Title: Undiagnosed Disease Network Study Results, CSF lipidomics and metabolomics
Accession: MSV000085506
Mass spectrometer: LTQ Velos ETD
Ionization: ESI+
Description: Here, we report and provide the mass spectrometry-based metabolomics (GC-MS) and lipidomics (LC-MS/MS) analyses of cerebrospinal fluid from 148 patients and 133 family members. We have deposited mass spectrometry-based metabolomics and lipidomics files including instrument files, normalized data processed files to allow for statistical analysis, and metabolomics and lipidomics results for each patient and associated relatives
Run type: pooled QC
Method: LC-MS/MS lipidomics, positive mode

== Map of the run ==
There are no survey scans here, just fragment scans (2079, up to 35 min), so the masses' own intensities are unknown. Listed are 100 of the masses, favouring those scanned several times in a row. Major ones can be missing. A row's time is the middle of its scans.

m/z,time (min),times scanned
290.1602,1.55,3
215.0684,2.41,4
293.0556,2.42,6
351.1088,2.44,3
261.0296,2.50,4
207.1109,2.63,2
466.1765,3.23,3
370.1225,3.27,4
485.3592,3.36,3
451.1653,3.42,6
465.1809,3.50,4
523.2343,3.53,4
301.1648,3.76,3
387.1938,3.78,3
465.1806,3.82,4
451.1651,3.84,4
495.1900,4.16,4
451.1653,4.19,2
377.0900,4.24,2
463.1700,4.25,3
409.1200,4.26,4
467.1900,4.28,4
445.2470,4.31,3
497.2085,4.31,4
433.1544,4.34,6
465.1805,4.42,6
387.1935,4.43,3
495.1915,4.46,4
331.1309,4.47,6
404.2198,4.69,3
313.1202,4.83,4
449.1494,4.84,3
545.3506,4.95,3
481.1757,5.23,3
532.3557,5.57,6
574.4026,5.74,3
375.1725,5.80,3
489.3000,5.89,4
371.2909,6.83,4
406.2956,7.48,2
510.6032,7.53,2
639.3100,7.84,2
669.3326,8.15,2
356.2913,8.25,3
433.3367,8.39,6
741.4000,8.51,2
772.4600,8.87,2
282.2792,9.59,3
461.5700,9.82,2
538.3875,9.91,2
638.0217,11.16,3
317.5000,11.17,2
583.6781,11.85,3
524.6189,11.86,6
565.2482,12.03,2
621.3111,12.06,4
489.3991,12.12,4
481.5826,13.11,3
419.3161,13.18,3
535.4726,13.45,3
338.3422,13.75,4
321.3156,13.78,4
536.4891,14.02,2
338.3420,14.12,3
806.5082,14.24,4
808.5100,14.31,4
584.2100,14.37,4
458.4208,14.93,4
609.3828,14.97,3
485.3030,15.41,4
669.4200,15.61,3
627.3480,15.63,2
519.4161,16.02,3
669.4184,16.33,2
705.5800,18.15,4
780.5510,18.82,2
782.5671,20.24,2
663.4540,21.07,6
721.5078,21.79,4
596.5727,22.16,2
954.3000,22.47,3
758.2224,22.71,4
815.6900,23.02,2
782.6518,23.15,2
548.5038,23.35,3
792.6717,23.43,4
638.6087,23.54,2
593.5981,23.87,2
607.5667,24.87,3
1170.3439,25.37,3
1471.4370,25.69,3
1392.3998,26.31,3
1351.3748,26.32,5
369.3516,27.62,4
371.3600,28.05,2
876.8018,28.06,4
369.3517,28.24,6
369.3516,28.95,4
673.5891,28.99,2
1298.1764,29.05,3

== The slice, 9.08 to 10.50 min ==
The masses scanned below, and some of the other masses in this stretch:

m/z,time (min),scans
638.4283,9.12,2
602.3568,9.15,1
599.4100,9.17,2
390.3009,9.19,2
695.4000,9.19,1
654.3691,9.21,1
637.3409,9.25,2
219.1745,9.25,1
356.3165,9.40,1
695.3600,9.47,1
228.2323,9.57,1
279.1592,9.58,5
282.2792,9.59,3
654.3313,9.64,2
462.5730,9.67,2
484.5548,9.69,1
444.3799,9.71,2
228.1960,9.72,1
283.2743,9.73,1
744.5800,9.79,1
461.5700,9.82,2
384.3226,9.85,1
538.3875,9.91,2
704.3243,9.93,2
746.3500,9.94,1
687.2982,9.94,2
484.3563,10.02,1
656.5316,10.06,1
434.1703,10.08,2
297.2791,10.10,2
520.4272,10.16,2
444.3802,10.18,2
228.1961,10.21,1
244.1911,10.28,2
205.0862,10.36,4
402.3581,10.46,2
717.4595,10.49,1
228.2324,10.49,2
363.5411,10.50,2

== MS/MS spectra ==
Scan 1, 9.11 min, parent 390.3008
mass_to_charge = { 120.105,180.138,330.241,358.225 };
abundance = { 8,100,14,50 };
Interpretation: Composition C24H40NO3+; not identified further. Estimated probability 0.92.
Peak assignments:
  m/z 180.138 C11H18NO+

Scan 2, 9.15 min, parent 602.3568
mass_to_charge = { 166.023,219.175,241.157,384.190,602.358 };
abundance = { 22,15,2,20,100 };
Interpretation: Likely Cn1c(=O)n(Cc2cc(C(C)(C)C)c(O)c(C(C)(C)C)c2)c(=O)n(Cc2cc(C(C)(C)C)c(O)c(C(C)(C)C)c2)c1=O (C34H49N3O5, [M+Na]+). Estimated probability 0.77. Class: Benzene and substituted derivatives.
Chance of each structure for C34H49N3O5 [M+Na]+:
  Cn1c(=O)n(Cc2cc(C(C)(C)C)c(O)c(C(C)(C)C)c2)c(=O)n(Cc2cc(C(C)(C)C)c(O)c(C(C)(C)C)c2)c1=O: 77%
  none of these: 23%
Peak assignments:
  m/z 166.023 C4H5N3NaO3+
  m/z 219.175 C15H23O+ from *Cc1cc(C(C)(C)C)c(O)c(C(C)(C)C)c1
  m/z 241.157 C15H22NaO+
  m/z 384.190 C19H27N3NaO4+
  m/z 602.358 precursor

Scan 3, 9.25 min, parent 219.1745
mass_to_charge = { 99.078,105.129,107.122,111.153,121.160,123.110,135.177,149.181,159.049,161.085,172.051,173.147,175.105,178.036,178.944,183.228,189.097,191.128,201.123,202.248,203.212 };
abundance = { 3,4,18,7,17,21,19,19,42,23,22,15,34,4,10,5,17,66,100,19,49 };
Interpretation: Ion formula probably C15H23O+. This scan alone may not settle the call.

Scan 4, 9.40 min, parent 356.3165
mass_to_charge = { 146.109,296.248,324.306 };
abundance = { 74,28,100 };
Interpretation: Ion formula probably C21H42NO3+. This scan alone may not settle the call. Much of the strong signal is not assigned to this ion.

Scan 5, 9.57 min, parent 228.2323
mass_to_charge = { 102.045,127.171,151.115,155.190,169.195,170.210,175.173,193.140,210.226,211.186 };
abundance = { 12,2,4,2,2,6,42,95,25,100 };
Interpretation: Composition C14H30NO+; not identified further. This scan alone may not settle the call.

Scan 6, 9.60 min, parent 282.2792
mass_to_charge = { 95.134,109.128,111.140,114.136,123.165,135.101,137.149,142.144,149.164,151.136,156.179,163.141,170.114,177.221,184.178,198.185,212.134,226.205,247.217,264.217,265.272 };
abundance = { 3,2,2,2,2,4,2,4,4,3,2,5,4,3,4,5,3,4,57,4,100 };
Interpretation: Composition C18H36NO+; not identified further. This scan alone may not settle the call. Much of the strong signal is not assigned to this ion.

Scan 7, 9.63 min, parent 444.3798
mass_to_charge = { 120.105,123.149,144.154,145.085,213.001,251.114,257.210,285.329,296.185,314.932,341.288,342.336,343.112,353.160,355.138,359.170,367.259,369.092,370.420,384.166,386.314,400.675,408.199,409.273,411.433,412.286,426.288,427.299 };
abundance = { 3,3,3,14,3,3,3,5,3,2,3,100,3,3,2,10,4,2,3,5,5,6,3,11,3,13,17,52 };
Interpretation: Ion formula probably C24H50N3O4+. This scan alone may not settle the call. Estimated probability 0.69.
Peak assignments:
  m/z 342.336 C21H44NO2+

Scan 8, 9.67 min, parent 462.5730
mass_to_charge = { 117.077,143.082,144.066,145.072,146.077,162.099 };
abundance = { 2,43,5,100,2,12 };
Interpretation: Fragments with one fitting formula: 144.066 C6H10NO3+, 143.082 C6H11N2O2+. No formula scored well. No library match.

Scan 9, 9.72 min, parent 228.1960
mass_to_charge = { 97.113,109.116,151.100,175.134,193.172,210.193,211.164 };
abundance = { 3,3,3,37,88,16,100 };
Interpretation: Ion formula probably C13H26NO2+. This scan alone may not settle the call. Much of the strong signal is not assigned to this ion.

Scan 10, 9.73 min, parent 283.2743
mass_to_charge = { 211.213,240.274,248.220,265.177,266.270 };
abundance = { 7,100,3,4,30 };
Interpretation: Ion formula probably C17H35N2O+. This scan alone may not settle the call. Much of the strong signal is not assigned to this ion.

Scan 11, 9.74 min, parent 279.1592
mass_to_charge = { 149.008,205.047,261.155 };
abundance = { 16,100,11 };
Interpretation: Composition C16H23O4+; not identified further. This scan alone may not settle the call. Much of the strong signal is not assigned to this ion.

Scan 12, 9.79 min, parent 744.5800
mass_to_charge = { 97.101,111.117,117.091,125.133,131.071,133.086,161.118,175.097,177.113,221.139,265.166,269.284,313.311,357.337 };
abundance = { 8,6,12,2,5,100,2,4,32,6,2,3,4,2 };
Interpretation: Tentatively CCCCCCCCCCCCCCCCOCCOCCOCCOCCOCCOCCOCCOCCOCCOCCOCCO or a related isomer (C38H78O12, [M+NH4]+). Estimated probability 0.62. Class: Organooxygen compounds.
Peak assignments:
  m/z 97.101 C7H13+
  m/z 111.117 C8H15+
  m/z 117.091 C6H13O2+
  m/z 131.071 C6H11O3+
  m/z 133.086 C6H13O3+
  m/z 177.113 C8H17O4+
  m/z 221.139 C10H21O5+
  m/z 313.311 C20H41O2+

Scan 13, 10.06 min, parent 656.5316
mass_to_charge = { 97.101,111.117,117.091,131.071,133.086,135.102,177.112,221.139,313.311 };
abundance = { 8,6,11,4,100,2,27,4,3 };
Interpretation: Tentatively CCCCCCCCCCCCCCCCOCCOCCOCCOCCOCCOCCOCCOCCOCCO or a related isomer (C34H70O10, [M+NH4]+). Estimated probability 0.63. Class: Organooxygen compounds.
Peak assignments:
  m/z 97.101 C7H13+
  m/z 111.117 C8H15+
  m/z 117.091 C6H13O2+

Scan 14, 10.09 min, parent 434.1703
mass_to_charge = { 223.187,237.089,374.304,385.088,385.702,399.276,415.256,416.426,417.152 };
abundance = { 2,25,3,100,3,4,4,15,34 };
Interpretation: Ion formula probably C22H26F2N3O2S+. This scan alone may not settle the call. Much of the strong signal is not assigned to this ion.

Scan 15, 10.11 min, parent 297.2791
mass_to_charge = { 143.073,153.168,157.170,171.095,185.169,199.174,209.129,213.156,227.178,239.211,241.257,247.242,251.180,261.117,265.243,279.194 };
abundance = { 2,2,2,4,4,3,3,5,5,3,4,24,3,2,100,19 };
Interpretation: Ion formula probably C19H37O2+. Much of the strong signal is not assigned to this ion.

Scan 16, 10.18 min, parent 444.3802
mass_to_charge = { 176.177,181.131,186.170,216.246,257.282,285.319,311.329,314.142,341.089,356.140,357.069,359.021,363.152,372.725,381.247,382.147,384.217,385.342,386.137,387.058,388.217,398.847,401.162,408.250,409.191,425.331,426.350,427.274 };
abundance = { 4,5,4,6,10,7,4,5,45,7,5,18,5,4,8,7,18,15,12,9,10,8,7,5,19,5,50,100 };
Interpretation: Reads as siloxane background ion. This scan alone may not settle the call. Estimated probability 0.93.

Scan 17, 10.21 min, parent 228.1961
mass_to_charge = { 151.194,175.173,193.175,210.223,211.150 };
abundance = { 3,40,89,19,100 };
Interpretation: Composition C13H26NO2+; not identified further. This scan alone may not settle the call. Much of the strong signal is not assigned to this ion.

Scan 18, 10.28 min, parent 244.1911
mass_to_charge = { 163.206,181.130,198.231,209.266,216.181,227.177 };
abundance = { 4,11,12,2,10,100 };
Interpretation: Ion formula probably C13H26NO3+. This scan alone may not settle the call. Much of the strong signal is not assigned to this ion.

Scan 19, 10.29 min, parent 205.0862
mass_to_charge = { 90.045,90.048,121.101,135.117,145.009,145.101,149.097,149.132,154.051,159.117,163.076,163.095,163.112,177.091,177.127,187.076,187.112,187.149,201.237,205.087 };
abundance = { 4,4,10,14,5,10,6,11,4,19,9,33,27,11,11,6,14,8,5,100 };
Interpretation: Ion formula probably C12H13O3+. This scan alone may not settle the call.

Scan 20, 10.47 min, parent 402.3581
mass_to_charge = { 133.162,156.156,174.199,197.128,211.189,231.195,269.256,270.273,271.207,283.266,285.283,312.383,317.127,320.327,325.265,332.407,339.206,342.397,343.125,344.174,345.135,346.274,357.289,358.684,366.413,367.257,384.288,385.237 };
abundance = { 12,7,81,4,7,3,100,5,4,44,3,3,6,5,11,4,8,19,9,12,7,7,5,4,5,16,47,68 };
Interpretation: Composition C23H48NO4+; not identified further. This scan alone may not settle the call.

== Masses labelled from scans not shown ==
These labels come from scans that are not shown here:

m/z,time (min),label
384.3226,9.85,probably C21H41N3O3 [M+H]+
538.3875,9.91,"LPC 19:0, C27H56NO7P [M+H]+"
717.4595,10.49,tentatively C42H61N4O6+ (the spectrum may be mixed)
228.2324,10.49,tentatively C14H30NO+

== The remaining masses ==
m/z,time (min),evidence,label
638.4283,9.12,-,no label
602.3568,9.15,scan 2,"likely Cn1c(=O)n(Cc2cc(C(C)(C)C)c(O)c(C(C)(C)C)c2)c(=O)n(Cc2cc(C(C)(C)C)c(O)c(C(C)(C)C)c2)c1=O, C34H49N3O5 [M+Na]+, usually a lab contaminant"
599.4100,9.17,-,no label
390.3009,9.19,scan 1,C24H40NO3+
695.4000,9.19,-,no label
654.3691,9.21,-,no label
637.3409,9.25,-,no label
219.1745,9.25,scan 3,tentatively C15H23O+
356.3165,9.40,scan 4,tentatively C21H42NO3+ (the spectrum may be mixed)
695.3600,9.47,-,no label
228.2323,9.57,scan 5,probably C14H30NO+
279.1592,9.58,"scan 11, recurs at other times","probably C16H23O4+ (the spectrum may be mixed) (perhaps background, or a peak's tail)"
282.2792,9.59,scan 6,probably C18H36NO+ (the spectrum may be mixed)
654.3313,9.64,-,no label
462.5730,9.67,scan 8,no label
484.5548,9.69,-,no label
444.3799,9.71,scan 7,tentatively C24H50N3O4+
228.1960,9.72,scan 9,tentatively C13H26NO2+ (the spectrum may be mixed)
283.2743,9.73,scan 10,tentatively C17H35N2O+ (the spectrum may be mixed)
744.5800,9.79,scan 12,"tentatively CCCCCCCCCCCCCCCCOCCOCCOCCOCCOCCOCCOCCOCCOCCOCCOCCO or an isomer, C38H78O12 [M+NH4]+, usually a lab contaminant"
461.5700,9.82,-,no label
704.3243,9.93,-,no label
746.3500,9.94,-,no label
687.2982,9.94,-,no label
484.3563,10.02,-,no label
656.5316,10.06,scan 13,"tentatively CCCCCCCCCCCCCCCCOCCOCCOCCOCCOCCOCCOCCOCCOCCO or an isomer, C34H70O10 [M+NH4]+, usually a lab contaminant"
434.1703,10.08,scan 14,tentatively C22H26F2N3O2S+ (the spectrum may be mixed)
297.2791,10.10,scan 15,tentatively C19H37O2+ (the spectrum may be mixed)
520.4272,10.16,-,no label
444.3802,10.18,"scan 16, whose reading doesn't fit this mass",no label
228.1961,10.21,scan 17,probably C13H26NO2+ (the spectrum may be mixed)
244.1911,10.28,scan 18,tentatively C13H26NO3+ (the spectrum may be mixed)
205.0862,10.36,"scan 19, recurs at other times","tentatively C12H13O3+ (perhaps background, or a peak's tail)"
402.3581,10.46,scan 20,probably C23H48NO4+
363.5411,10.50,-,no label